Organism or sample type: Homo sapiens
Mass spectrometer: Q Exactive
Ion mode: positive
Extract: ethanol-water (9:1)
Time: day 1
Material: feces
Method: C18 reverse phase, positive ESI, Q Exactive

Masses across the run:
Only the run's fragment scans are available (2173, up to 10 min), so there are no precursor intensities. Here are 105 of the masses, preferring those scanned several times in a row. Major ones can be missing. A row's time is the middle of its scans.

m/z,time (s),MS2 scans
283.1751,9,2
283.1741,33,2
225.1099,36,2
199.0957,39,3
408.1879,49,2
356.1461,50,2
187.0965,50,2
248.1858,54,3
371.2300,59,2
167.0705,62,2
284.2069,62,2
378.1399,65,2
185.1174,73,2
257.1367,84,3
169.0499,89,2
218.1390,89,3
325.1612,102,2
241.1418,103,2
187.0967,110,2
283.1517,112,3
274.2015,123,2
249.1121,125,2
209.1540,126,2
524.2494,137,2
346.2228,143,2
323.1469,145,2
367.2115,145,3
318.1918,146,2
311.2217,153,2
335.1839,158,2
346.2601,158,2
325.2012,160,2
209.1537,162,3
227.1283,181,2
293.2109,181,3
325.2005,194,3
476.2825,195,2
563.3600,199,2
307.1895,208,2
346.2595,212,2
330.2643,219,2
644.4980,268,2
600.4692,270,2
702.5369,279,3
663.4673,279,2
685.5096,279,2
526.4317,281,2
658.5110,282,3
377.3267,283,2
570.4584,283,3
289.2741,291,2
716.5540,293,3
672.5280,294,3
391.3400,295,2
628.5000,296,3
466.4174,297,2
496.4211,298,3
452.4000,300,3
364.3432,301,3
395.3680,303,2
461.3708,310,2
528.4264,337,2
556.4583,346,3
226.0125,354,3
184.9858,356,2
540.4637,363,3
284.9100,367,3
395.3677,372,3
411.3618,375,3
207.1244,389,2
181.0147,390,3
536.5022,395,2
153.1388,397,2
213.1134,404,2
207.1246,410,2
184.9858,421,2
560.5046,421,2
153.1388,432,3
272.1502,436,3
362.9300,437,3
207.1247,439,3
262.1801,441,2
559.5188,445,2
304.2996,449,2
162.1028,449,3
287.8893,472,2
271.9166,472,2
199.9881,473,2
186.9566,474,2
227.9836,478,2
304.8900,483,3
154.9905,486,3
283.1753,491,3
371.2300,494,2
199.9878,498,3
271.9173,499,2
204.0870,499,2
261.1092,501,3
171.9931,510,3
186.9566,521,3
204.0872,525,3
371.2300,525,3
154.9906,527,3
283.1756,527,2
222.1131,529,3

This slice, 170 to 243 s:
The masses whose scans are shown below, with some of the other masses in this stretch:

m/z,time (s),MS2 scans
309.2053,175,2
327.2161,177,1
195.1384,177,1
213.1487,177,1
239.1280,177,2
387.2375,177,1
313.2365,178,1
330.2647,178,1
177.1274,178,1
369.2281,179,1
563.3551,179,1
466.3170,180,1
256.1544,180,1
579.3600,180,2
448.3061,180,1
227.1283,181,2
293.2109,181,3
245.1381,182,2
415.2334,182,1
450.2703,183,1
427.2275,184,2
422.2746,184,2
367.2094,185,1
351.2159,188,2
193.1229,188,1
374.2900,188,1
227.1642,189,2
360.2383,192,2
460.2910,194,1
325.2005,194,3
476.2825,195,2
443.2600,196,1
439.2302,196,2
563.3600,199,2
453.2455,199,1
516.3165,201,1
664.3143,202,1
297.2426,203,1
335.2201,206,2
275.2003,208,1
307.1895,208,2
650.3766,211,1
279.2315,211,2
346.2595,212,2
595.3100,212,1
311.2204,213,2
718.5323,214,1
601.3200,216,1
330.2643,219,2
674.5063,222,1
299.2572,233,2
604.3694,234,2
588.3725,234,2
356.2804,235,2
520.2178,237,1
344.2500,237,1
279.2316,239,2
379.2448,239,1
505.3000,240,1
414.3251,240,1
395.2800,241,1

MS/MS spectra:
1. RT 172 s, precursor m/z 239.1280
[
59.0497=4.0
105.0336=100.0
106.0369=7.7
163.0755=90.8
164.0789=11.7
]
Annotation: C13H19O4+; most likely C13H18O4 as [M+H]+. No structure assigned. Class: Benzene and substituted derivatives.
Peak assignments: 105.0336 C7H5O+; 163.0755 C10H11O2+ (loss of C3H8O2)

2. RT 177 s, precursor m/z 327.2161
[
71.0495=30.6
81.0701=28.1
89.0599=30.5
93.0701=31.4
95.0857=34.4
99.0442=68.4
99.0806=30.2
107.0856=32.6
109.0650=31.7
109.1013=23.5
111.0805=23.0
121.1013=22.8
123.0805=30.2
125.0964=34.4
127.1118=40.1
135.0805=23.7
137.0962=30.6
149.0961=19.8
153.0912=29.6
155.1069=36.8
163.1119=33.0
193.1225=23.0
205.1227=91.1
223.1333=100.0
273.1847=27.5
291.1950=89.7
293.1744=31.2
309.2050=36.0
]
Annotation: Ion formula C18H31O5+; adduct and structure open.
Peak assignments: 71.0495 C4H7O+; 81.0701 C6H9+; 93.0701 C7H9+; 95.0857 C7H11+; 99.0442 C5H7O2+; 99.0806 C6H11O+; 107.0856 C8H11+; 109.0650 C7H9O+; 109.1013 C8H13+; 111.0805 C7H11O+; 121.1013 C9H13+; 123.0805 C8H11O+; 125.0964 C8H13O+; 127.1118 C8H15O+; 135.0805 C9H11O+; 137.0962 C9H13O+; 149.0961 C10H13O+; 153.0912 C9H13O2+; 155.1069 C9H15O2+; 163.1119 C11H15O+; 193.1225 C12H17O2+; 223.1333 C13H19O3+; 273.1847 C18H25O2+ (loss of 3 H2O); 291.1950 C18H27O3+ (loss of 2 H2O); 293.1744 C17H25O4+; 309.2050 C18H29O4+ (loss of H2O)

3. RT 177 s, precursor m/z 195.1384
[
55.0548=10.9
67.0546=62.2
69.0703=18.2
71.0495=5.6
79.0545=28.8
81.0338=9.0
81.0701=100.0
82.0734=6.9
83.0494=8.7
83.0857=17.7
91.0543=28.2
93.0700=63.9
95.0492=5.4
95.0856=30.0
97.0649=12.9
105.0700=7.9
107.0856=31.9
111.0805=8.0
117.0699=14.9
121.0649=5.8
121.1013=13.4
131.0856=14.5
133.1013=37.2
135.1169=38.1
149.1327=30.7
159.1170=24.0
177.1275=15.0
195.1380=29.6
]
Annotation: Ion formula C12H19O2+; adduct and structure open.
Peak assignments: 55.0548 C4H7+; 67.0546 C5H7+; 69.0703 C5H9+; 71.0495 C4H7O+; 79.0545 C6H7+; 81.0338 C5H5O+; 81.0701 C6H9+; 83.0494 C5H7O+; 83.0857 C6H11+; 91.0543 C7H7+; 93.0700 C7H9+; 95.0492 C6H7O+; 95.0856 C7H11+; 97.0649 C6H9O+ (loss of C6H10O); 105.0700 C8H9+ (loss of C4H10O2); 107.0856 C8H11+ (loss of C4H8O2); 111.0805 C7H11O+ (loss of C5H8O); 117.0699 C9H9+; 121.0649 C8H9O+ (loss of C4H10O); 121.1013 C9H13+ (loss of C3H6O2); 131.0856 C10H11+; 133.1013 C10H13+ (loss of C2H6O2); 135.1169 C10H15+ (loss of C2H4O2); 149.1327 C11H17+ (loss of CH2O2); 159.1170 C12H15+ (loss of 2 H2O); 177.1275 C12H17O+ (loss of H2O); 195.1380 C12H19O2+ precursor

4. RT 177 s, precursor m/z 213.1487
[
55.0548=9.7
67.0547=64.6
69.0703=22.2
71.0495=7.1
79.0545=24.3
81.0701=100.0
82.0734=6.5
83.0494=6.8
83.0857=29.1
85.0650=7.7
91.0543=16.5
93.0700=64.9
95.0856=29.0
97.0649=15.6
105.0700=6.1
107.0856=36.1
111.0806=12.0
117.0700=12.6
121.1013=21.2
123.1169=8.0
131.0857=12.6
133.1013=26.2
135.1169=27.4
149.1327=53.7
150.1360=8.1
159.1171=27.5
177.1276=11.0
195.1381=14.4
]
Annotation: Ion formula C12H21O3+; adduct and structure open.
Peak assignments: 55.0548 C4H7+; 67.0547 C5H7+; 69.0703 C5H9+; 71.0495 C4H7O+; 79.0545 C6H7+; 81.0701 C6H9+; 83.0494 C5H7O+; 83.0857 C6H11+; 85.0650 C5H9O+; 91.0543 C7H7+; 93.0700 C7H9+; 95.0856 C7H11+; 97.0649 C6H9O+; 105.0700 C8H9+; 107.0856 C8H11+; 111.0806 C7H11O+; 117.0700 C9H9+; 121.1013 C9H13+ (loss of C3H8O3); 123.1169 C9H15+ (loss of C3H6O3); 131.0857 C10H11+; 133.1013 C10H13+; 135.1169 C10H15+ (loss of C2H6O3); 149.1327 C11H17+ (loss of CH2O2 + H2O); 159.1171 C12H15+ (loss of 3 H2O); 177.1276 C12H17O+ (loss of 2 H2O); 195.1381 C12H19O2+ (loss of H2O)

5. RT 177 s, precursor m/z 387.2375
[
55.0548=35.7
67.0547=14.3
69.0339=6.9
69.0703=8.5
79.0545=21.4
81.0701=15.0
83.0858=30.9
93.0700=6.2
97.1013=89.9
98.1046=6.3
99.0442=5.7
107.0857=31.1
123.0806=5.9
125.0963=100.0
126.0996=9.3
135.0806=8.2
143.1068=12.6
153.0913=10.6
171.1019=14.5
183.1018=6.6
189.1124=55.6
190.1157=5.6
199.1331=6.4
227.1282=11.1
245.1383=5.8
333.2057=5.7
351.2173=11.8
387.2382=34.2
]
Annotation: Ion formula C20H35O7+; adduct and structure open.
Peak assignments: 55.0548 C4H7+; 67.0547 C5H7+; 69.0339 C4H5O+; 69.0703 C5H9+; 79.0545 C6H7+; 81.0701 C6H9+; 83.0858 C6H11+; 93.0700 C7H9+; 97.1013 C7H13+; 99.0442 C5H7O2+; 107.0857 C8H11+; 123.0806 C8H11O+; 125.0963 C8H13O+; 135.0806 C9H11O+; 143.1068 C8H15O2+; 153.0913 C9H13O2+; 171.1019 C9H15O3+; 183.1018 C10H15O3+; 189.1124 C9H17O4+; 199.1331 C11H19O3+; 227.1282 C12H19O4+; 245.1383 C12H21O5+; 333.2057 C20H29O4+ (loss of 3 H2O); 351.2173 C20H31O5+ (loss of 2 H2O); 387.2382 C20H35O7+ precursor

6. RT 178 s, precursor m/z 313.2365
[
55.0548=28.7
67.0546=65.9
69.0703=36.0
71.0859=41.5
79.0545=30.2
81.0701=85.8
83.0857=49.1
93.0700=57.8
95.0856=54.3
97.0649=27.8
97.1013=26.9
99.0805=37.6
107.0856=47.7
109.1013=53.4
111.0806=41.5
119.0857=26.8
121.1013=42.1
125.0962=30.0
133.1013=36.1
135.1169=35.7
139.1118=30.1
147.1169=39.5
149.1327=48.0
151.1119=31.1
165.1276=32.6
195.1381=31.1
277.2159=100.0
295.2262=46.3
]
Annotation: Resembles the [M+H-H2O]+ spectrum of FA 18:2;O3 (m/z 311.2217); the precursor differs by +H2. Ion formula C18H33O4+. Likely change: two more hydrogens (a reduced form). The link is tentative.
Peak assignments: 55.0548 C4H7+; 67.0546 C5H7+; 69.0703 C5H9+; 71.0859 C5H11+; 79.0545 C6H7+; 81.0701 C6H9+; 83.0857 C6H11+; 93.0700 C7H9+; 95.0856 C7H11+; 97.0649 C6H9O+; 97.1013 C7H13+; 99.0805 C6H11O+; 107.0856 C8H11+; 109.1013 C8H13+; 111.0806 C7H11O+; 119.0857 C9H11+; 121.1013 C9H13+; 125.0962 C8H13O+; 133.1013 C10H13+; 135.1169 C10H15+; 139.1118 C9H15O+; 147.1169 C11H15+; 149.1327 C11H17+; 151.1119 C10H15O+; 165.1276 C11H17O+; 195.1381 C12H19O2+; 277.2159 C18H29O2+ (loss of 2 H2O); 295.2262 C18H31O3+ (loss of H2O)

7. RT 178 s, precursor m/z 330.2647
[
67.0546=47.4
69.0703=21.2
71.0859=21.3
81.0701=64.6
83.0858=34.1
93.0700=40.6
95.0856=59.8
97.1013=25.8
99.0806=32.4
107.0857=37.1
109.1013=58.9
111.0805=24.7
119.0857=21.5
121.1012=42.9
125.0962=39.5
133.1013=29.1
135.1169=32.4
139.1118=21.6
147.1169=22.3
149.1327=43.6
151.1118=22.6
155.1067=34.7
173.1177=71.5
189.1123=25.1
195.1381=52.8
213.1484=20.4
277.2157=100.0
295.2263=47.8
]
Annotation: C18H36NO4+; most likely C18H32O4 as [M+NH4]+. No structure assigned.
Peak assignments: 67.0546 C5H7+; 69.0703 C5H9+; 71.0859 C5H11+; 81.0701 C6H9+; 83.0858 C6H11+; 93.0700 C7H9+; 95.0856 C7H11+; 97.1013 C7H13+; 99.0806 C6H11O+; 107.0857 C8H11+; 109.1013 C8H13+; 111.0805 C7H11O+; 119.0857 C9H11+; 121.1012 C9H13+; 125.0962 C8H13O+; 133.1013 C10H13+; 135.1169 C10H15+; 139.1118 C9H15O+; 147.1169 C11H15+; 149.1327 C11H17+; 151.1118 C10H15O+; 155.1067 C9H15O2+; 173.1177 C9H17O3+; 189.1123 C9H17O4+; 213.1484 C12H21O3+; 277.2157 C18H29O2+ (loss of 2 H2O + NH3); 295.2263 C18H31O3+ (loss of H2O + NH3)

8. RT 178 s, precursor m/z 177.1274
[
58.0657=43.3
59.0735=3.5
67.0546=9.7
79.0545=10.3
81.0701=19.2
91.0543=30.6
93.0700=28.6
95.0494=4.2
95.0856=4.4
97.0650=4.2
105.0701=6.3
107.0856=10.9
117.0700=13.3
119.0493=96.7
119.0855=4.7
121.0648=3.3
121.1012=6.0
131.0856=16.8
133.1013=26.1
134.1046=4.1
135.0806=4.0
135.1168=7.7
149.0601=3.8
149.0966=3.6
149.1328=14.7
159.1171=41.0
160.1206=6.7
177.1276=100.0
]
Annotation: Ion formula C12H17O+; adduct and structure open.
Peak assignments: 67.0546 C5H7+; 79.0545 C6H7+ (loss of C6H10O); 81.0701 C6H9+ (loss of C6H8O); 91.0543 C7H7+ (loss of C5H10O); 93.0700 C7H9+ (loss of C5H8O); 95.0494 C6H7O+ (loss of C6H10); 95.0856 C7H11+ (loss of C5H6O); 97.0650 C6H9O+ (loss of C6H8); 105.0701 C8H9+ (loss of C4H8O); 107.0856 C8H11+ (loss of C4H6O); 117.0700 C9H9+ (loss of C3H8O); 119.0493 C8H7O+ (loss of C4H10); 119.0855 C9H11+ (loss of C3H6O); 121.1012 C9H13+ (loss of C3H4O); 131.0856 C10H11+ (loss of C2H6O); 133.1013 C10H13+ (loss of C2H4O); 135.0806 C9H11O+ (loss of C3H6); 135.1168 C10H15+ (loss of C2H2O); 149.1328 C11H17+ (loss of CO); 159.1171 C12H15+ (loss of H2O); 177.1276 C12H17O+ precursor

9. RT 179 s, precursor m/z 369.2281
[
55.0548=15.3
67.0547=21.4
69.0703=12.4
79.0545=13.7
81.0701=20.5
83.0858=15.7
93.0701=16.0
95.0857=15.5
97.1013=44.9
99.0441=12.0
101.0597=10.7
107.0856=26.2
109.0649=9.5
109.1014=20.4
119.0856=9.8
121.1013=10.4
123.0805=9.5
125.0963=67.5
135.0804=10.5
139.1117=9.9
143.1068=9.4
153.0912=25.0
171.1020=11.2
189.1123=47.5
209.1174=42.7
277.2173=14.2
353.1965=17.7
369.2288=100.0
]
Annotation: Ion formula C20H33O6+; adduct and structure open. Another ion of the same compound would help confirm this.
Peak assignments: 55.0548 C4H7+; 67.0547 C5H7+; 69.0703 C5H9+; 79.0545 C6H7+; 81.0701 C6H9+; 83.0858 C6H11+; 93.0701 C7H9+; 95.0857 C7H11+; 97.1013 C7H13+; 99.0441 C5H7O2+; 101.0597 C5H9O2+; 107.0856 C8H11+; 109.0649 C7H9O+; 109.1014 C8H13+; 119.0856 C9H11+; 121.1013 C9H13+; 123.0805 C8H11O+; 125.0963 C8H13O+; 135.0804 C9H11O+; 139.1117 C9H15O+; 143.1068 C8H15O2+; 153.0912 C9H13O2+; 171.1020 C9H15O3+; 189.1123 C9H17O4+; 209.1174 C12H17O3+; 277.2173 C18H29O2+ (loss of C2H4O4); 353.1965 C19H29O6+ (loss of CH4); 369.2288 C20H33O6+ precursor

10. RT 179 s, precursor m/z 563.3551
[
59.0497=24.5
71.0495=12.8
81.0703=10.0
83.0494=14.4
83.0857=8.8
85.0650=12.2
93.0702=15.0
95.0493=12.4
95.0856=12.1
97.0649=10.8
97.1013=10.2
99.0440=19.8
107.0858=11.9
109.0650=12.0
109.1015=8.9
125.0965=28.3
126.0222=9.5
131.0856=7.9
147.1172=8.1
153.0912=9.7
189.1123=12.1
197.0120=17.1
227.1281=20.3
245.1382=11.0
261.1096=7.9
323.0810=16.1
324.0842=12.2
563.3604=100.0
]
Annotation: By mass alone: 147.1172 C11H15+, 131.0856 C10H11+, 125.0965 C8H13O+, 109.1015 C8H13+, 109.0650 C7H9O+, 107.0858 C8H11+, 97.1013 C7H13+, 95.0856 C7H11+, 93.0702 C7H9+, 85.0650 C5H9O+, 83.0857 C6H11+, 83.0494 C5H7O+, 81.0703 C6H9+, 71.0495 C4H7O+, 59.0497 C3H7O+. Formula candidates: C27H51N2O10+ 0.36.

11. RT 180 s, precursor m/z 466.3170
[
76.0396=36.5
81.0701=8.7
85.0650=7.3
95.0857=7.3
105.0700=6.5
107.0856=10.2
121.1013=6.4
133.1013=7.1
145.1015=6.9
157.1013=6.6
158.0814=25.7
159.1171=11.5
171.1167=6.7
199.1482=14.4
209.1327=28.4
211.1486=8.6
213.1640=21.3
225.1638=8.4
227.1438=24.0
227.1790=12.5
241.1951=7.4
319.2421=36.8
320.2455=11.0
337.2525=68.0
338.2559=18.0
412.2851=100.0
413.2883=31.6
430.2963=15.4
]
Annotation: Level 2: glycocholic acid | C26H43NO6 | [M+H]+ | CC(CCC(=O)NCC(=O)O)C1CCC2C3C(O)CC4CC(O)CCC4(C)C3CC(O)C12C.
Peak assignments: 76.0396 C2H6NO2+; 81.0701 C6H9+; 85.0650 C5H9O+; 95.0857 C7H11+; 105.0700 C8H9+; 107.0856 C8H11+; 121.1013 C9H13+; 133.1013 C10H13+; 145.1015 C11H13+; 157.1013 C12H13+; 158.0814 C7H12NO3+ from *C(C)CCC(=O)NCC(=O)O; 159.1171 C12H15+; 171.1167 C13H15+; 199.1482 C15H19+; 209.1327 C16H17+; 211.1486 C16H19+; 213.1640 C16H21+; 225.1638 C17H21+; 227.1438 C16H19O+; 227.1790 C17H23+; 241.1951 C18H25+; 319.2421 C24H31+; 337.2525 C24H33O+; 412.2851 C26H38NO3+ (loss of 3 H2O); 430.2963 C26H40NO4+ (loss of 2 H2O)

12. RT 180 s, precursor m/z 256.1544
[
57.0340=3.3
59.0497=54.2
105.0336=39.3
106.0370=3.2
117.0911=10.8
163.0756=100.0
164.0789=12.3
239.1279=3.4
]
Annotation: C13H22NO4+; most likely C13H18O4 as [M+NH4]+. No structure assigned. Class: Benzene and substituted derivatives.
Structure candidates for C13H18O4 [M+NH4]+, most likely first: 1-(2-hydroxypropoxy)propan-2-yl benzoate, CC(O)COCC(C)OC(=O)c1ccccc1 (0.13); 1-(1-hydroxypropan-2-yloxy)propan-2-yl benzoate, CC(CO)OCC(C)OC(=O)c1ccccc1 (0.10); 2-(2-hydroxypropoxy)propyl benzoate, CC(O)COC(C)COC(=O)c1ccccc1 (0.04); 2-(1-hydroxypropan-2-yloxy)propyl benzoate, CC(CO)OC(C)COC(=O)c1ccccc1 (0.03); something else (0.70)
Peak assignments: 59.0497 C3H7O+; 105.0336 C7H5O+; 117.0911 C6H13O2+; 163.0756 C10H11O2+

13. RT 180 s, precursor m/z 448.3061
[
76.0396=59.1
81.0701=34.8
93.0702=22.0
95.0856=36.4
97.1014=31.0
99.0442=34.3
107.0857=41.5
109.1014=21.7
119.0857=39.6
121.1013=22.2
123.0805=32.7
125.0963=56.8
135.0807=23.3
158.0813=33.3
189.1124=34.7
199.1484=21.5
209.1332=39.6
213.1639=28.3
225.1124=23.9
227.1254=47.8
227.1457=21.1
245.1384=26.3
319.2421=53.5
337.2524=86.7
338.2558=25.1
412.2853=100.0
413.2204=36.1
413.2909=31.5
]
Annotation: Ion formula C26H42NO5+; adduct and structure open.
Peak assignments: 76.0396 C2H6NO2+; 81.0701 C6H9+; 93.0702 C7H9+; 95.0856 C7H11+; 97.1014 C7H13+; 99.0442 C5H7O2+; 107.0857 C8H11+; 109.1014 C8H13+; 119.0857 C9H11+; 121.1013 C9H13+; 123.0805 C8H11O+; 125.0963 C8H13O+; 135.0807 C9H11O+; 158.0813 C7H12NO3+; 189.1124 C9H17O4+; 199.1484 C15H19+; 209.1332 C16H17+; 213.1639 C16H21+; 225.1124 C12H17O4+; 245.1384 C12H21O5+; 319.2421 C24H31+; 337.2524 C24H33O+; 412.2853 C26H38NO3+ (loss of 2 H2O)

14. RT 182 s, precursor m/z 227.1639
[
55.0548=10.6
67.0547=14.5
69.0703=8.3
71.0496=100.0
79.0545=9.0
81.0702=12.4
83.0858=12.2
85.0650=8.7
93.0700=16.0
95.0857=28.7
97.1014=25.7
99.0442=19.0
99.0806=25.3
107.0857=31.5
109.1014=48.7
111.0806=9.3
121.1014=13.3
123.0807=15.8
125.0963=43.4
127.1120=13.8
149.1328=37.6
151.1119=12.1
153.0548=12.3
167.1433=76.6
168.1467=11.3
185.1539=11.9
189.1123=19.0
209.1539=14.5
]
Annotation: Ion formula C13H23O3+; adduct and structure open.
Peak assignments: 55.0548 C4H7+; 67.0547 C5H7+; 69.0703 C5H9+; 71.0496 C4H7O+; 79.0545 C6H7+; 81.0702 C6H9+; 83.0858 C6H11+; 85.0650 C5H9O+; 93.0700 C7H9+; 95.0857 C7H11+; 97.1014 C7H13+; 99.0442 C5H7O2+; 99.0806 C6H11O+; 107.0857 C8H11+; 109.1014 C8H13+; 111.0806 C7H11O+; 121.1014 C9H13+; 123.0807 C8H11O+; 125.0963 C8H13O+; 127.1120 C8H15O+; 149.1328 C11H17+ (loss of C2H6O3); 151.1119 C10H15O+ (loss of C3H8O2); 167.1433 C11H19O+ (loss of C2H4O2); 185.1539 C11H21O2+ (loss of C2H2O); 209.1539 C13H21O2+ (loss of H2O)

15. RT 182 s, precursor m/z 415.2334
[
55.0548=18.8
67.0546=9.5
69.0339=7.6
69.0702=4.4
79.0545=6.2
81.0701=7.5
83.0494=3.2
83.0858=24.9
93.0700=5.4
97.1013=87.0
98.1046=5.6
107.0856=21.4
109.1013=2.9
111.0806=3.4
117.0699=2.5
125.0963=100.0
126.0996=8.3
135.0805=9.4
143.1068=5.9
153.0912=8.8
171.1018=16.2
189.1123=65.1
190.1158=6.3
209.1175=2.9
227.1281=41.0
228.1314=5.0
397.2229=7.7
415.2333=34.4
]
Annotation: Ion formula C21H35O8+; adduct and structure open.
Peak assignments: 55.0548 C4H7+; 67.0546 C5H7+; 69.0339 C4H5O+; 69.0702 C5H9+; 79.0545 C6H7+; 81.0701 C6H9+; 83.0858 C6H11+; 93.0700 C7H9+; 97.1013 C7H13+; 107.0856 C8H11+; 125.0963 C8H13O+; 135.0805 C9H11O+; 143.1068 C8H15O2+; 153.0912 C9H13O2+; 171.1018 C9H15O3+; 189.1123 C9H17O4+; 227.1281 C12H19O4+; 397.2229 C21H33O7+ (loss of H2O); 415.2333 C21H35O8+ precursor

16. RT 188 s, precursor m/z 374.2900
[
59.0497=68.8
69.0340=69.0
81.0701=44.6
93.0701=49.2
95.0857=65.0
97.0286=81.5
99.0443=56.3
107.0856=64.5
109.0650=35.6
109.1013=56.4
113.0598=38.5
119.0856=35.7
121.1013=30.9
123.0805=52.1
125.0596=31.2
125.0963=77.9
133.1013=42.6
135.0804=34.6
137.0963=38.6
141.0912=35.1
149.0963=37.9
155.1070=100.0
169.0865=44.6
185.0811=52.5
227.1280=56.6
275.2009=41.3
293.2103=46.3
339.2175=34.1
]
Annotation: Tentative composition C20H40NO5+.
Peak assignments: 59.0497 C3H7O+; 69.0340 C4H5O+; 81.0701 C6H9+; 93.0701 C7H9+; 95.0857 C7H11+; 97.0286 C5H5O2+; 99.0443 C5H7O2+; 107.0856 C8H11+; 109.0650 C7H9O+; 109.1013 C8H13+; 113.0598 C6H9O2+; 119.0856 C9H11+; 121.1013 C9H13+; 123.0805 C8H11O+; 125.0596 C7H9O2+; 125.0963 C8H13O+; 133.1013 C10H13+; 135.0804 C9H11O+; 137.0963 C9H13O+; 141.0912 C8H13O2+; 149.0963 C10H13O+; 155.1070 C9H15O2+; 169.0865 C9H13O3+; 185.0811 C9H13O4+; 275.2009 C18H27O2+; 293.2103 C18H29O3+

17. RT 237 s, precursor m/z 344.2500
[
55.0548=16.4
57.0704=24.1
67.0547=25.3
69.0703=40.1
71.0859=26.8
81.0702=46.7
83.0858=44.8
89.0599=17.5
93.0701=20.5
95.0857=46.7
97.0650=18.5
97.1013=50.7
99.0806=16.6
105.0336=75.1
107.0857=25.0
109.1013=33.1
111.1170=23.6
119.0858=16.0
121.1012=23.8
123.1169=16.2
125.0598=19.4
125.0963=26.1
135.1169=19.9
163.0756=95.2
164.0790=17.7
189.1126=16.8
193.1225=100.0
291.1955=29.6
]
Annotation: By mass alone: 135.1169 C10H15+, 123.1169 C9H15+, 121.1012 C9H13+, 119.0858 C9H11+, 111.1170 C8H15+, 109.1013 C8H13+, 107.0857 C8H11+, 97.1013 C7H13+, 97.0650 C6H9O+, 95.0857 C7H11+, 93.0701 C7H9+, 89.0599 C4H9O2+, 83.0858 C6H11+, 81.0702 C6H9+, 71.0859 C5H11+, 69.0703 C5H9+, 67.0547 C5H7+, 57.0704 C4H9+, 55.0548 C4H7+. Commonly read as 89.0599 (polyethylene glycol unit), though other structures fit.

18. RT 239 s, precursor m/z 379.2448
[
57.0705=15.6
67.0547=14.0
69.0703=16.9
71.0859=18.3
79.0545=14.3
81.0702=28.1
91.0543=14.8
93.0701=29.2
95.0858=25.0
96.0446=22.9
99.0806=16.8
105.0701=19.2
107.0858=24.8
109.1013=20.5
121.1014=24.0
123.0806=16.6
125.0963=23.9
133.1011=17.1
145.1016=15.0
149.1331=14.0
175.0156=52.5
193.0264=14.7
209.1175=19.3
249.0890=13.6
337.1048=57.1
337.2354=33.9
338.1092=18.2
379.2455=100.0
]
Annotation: Tentative composition C20H36NaO5+. A better scan would help confirm this.
Peak assignments: 57.0705 C4H9+; 67.0547 C5H7+; 69.0703 C5H9+; 71.0859 C5H11+; 79.0545 C6H7+; 81.0702 C6H9+; 91.0543 C7H7+; 93.0701 C7H9+; 95.0858 C7H11+; 99.0806 C6H11O+; 105.0701 C8H9+; 107.0858 C8H11+; 109.1013 C8H13+; 121.1014 C9H13+; 123.0806 C8H11O+; 125.0963 C8H13O+; 133.1011 C10H13+; 145.1016 C11H13+; 149.1331 C11H17+; 209.1175 C12H17O3+; 337.2354 C18H34NaO4+ (loss of C2H2O); 379.2455 C20H36NaO5+ precursor

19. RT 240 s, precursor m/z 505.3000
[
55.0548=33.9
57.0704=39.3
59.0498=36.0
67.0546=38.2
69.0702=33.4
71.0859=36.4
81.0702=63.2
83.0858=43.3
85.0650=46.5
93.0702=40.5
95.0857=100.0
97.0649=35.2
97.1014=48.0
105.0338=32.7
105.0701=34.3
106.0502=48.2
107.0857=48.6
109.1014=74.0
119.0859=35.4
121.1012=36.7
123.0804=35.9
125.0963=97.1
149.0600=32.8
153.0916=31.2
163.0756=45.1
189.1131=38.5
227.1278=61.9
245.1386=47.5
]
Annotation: By mass alone: 121.1012 C9H13+, 119.0859 C9H11+, 109.1014 C8H13+, 107.0857 C8H11+, 106.0502 C3H8NO3+, 105.0701 C8H9+, 97.1014 C7H13+, 95.0857 C7H11+, 93.0702 C7H9+, 85.0650 C5H9O+, 83.0858 C6H11+, 81.0702 C6H9+, 71.0859 C5H11+, 69.0702 C5H9+, 67.0546 C5H7+, 59.0498 C3H7O+, 57.0704 C4H9+, 55.0548 C4H7+.

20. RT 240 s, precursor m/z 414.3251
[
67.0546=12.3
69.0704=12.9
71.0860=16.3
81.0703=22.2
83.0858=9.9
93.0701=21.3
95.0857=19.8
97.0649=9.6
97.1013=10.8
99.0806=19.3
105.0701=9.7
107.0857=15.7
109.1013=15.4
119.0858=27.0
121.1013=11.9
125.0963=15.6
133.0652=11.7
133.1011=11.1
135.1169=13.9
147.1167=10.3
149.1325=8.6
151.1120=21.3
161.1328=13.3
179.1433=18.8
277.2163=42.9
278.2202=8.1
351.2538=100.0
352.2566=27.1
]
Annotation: By mass alone: 161.1328 C12H17+, 149.1325 C11H17+, 147.1167 C11H15+, 135.1169 C10H15+, 133.1011 C10H13+, 125.0963 C8H13O+, 121.1013 C9H13+, 119.0858 C9H11+, 109.1013 C8H13+, 107.0857 C8H11+, 105.0701 C8H9+, 97.1013 C7H13+, 95.0857 C7H11+, 93.0701 C7H9+, 83.0858 C6H11+, 81.0703 C6H9+, 71.0860 C5H11+, 69.0704 C5H9+, 67.0546 C5H7+.

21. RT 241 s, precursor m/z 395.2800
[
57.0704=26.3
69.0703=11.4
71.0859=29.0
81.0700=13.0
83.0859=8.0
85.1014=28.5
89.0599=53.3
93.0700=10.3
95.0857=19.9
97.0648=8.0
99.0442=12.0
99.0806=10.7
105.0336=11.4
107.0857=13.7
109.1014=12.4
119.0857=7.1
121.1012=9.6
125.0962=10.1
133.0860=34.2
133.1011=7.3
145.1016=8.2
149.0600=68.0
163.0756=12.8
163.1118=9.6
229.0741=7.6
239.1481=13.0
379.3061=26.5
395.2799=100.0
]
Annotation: Ion formula C23H39O5+; adduct and structure open. A better scan would help confirm this.
Peak assignments: 57.0704 C4H9+; 69.0703 C5H9+; 71.0859 C5H11+; 81.0700 C6H9+; 83.0859 C6H11+; 85.1014 C6H13+; 93.0700 C7H9+; 95.0857 C7H11+; 97.0648 C6H9O+; 99.0442 C5H7O2+; 99.0806 C6H11O+; 105.0336 C7H5O+; 107.0857 C8H11+; 109.1014 C8H13+; 119.0857 C9H11+; 121.1012 C9H13+; 125.0962 C8H13O+; 133.1011 C10H13+; 145.1016 C11H13+; 149.0600 C9H9O2+; 163.0756 C10H11O2+; 163.1118 C11H15O+; 395.2799 C23H39O5+ precursor

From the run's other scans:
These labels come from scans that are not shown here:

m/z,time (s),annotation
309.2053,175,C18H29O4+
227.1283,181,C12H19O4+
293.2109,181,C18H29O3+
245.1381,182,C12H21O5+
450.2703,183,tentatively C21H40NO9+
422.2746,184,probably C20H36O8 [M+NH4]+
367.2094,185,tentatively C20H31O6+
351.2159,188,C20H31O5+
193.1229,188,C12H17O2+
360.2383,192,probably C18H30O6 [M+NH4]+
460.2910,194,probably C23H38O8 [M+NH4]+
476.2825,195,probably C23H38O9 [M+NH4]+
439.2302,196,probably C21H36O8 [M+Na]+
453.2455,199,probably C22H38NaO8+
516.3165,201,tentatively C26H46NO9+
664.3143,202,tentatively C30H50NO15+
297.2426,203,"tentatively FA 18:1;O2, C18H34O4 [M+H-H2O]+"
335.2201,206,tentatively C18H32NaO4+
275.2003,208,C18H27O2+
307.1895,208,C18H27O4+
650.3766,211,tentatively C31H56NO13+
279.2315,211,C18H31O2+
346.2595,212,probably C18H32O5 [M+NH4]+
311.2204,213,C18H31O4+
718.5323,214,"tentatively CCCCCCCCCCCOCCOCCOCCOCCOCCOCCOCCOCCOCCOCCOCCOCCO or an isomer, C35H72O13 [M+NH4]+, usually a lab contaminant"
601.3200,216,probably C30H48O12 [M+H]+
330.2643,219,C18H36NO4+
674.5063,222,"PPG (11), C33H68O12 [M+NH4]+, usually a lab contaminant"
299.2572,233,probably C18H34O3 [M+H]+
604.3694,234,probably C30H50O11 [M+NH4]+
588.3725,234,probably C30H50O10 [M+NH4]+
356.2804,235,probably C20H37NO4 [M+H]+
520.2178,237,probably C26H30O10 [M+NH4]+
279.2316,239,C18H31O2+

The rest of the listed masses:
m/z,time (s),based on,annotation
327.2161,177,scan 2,C18H31O5+
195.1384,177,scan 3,C12H19O2+
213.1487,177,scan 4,C12H21O3+
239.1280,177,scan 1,probably C13H18O4 [M+H]+
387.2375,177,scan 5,C20H35O7+
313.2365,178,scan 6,C18H33O4+
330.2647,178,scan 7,probably C18H32O4 [M+NH4]+
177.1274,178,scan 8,C12H17O+
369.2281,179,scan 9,probably C20H33O6+
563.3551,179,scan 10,unknown
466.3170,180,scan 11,"putatively glycocholic acid, C26H43NO6 [M+H]+"
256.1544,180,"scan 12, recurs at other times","probably C13H18O4 [M+NH4]+ (perhaps background, or a peak's tail)"
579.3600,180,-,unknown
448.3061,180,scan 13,C26H42NO5+
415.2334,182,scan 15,C21H35O8+
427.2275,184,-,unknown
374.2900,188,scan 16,tentatively C20H40NO5+
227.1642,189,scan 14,C13H23O3+
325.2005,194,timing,probably [M+H-H2O]+ of the molecule that gives 360.2383 (C18H30O6)
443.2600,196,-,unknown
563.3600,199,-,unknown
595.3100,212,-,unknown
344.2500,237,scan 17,unknown
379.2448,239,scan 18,tentatively C20H36NaO5+
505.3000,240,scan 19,unknown
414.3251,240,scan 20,unknown
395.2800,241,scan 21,probably C23H39O5+

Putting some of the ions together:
- At 192 s, 2 masses probably come from one molecule, C18H30O6: 360.2383 [M+NH4]+ and 325.2005 [M+H-H2O]+.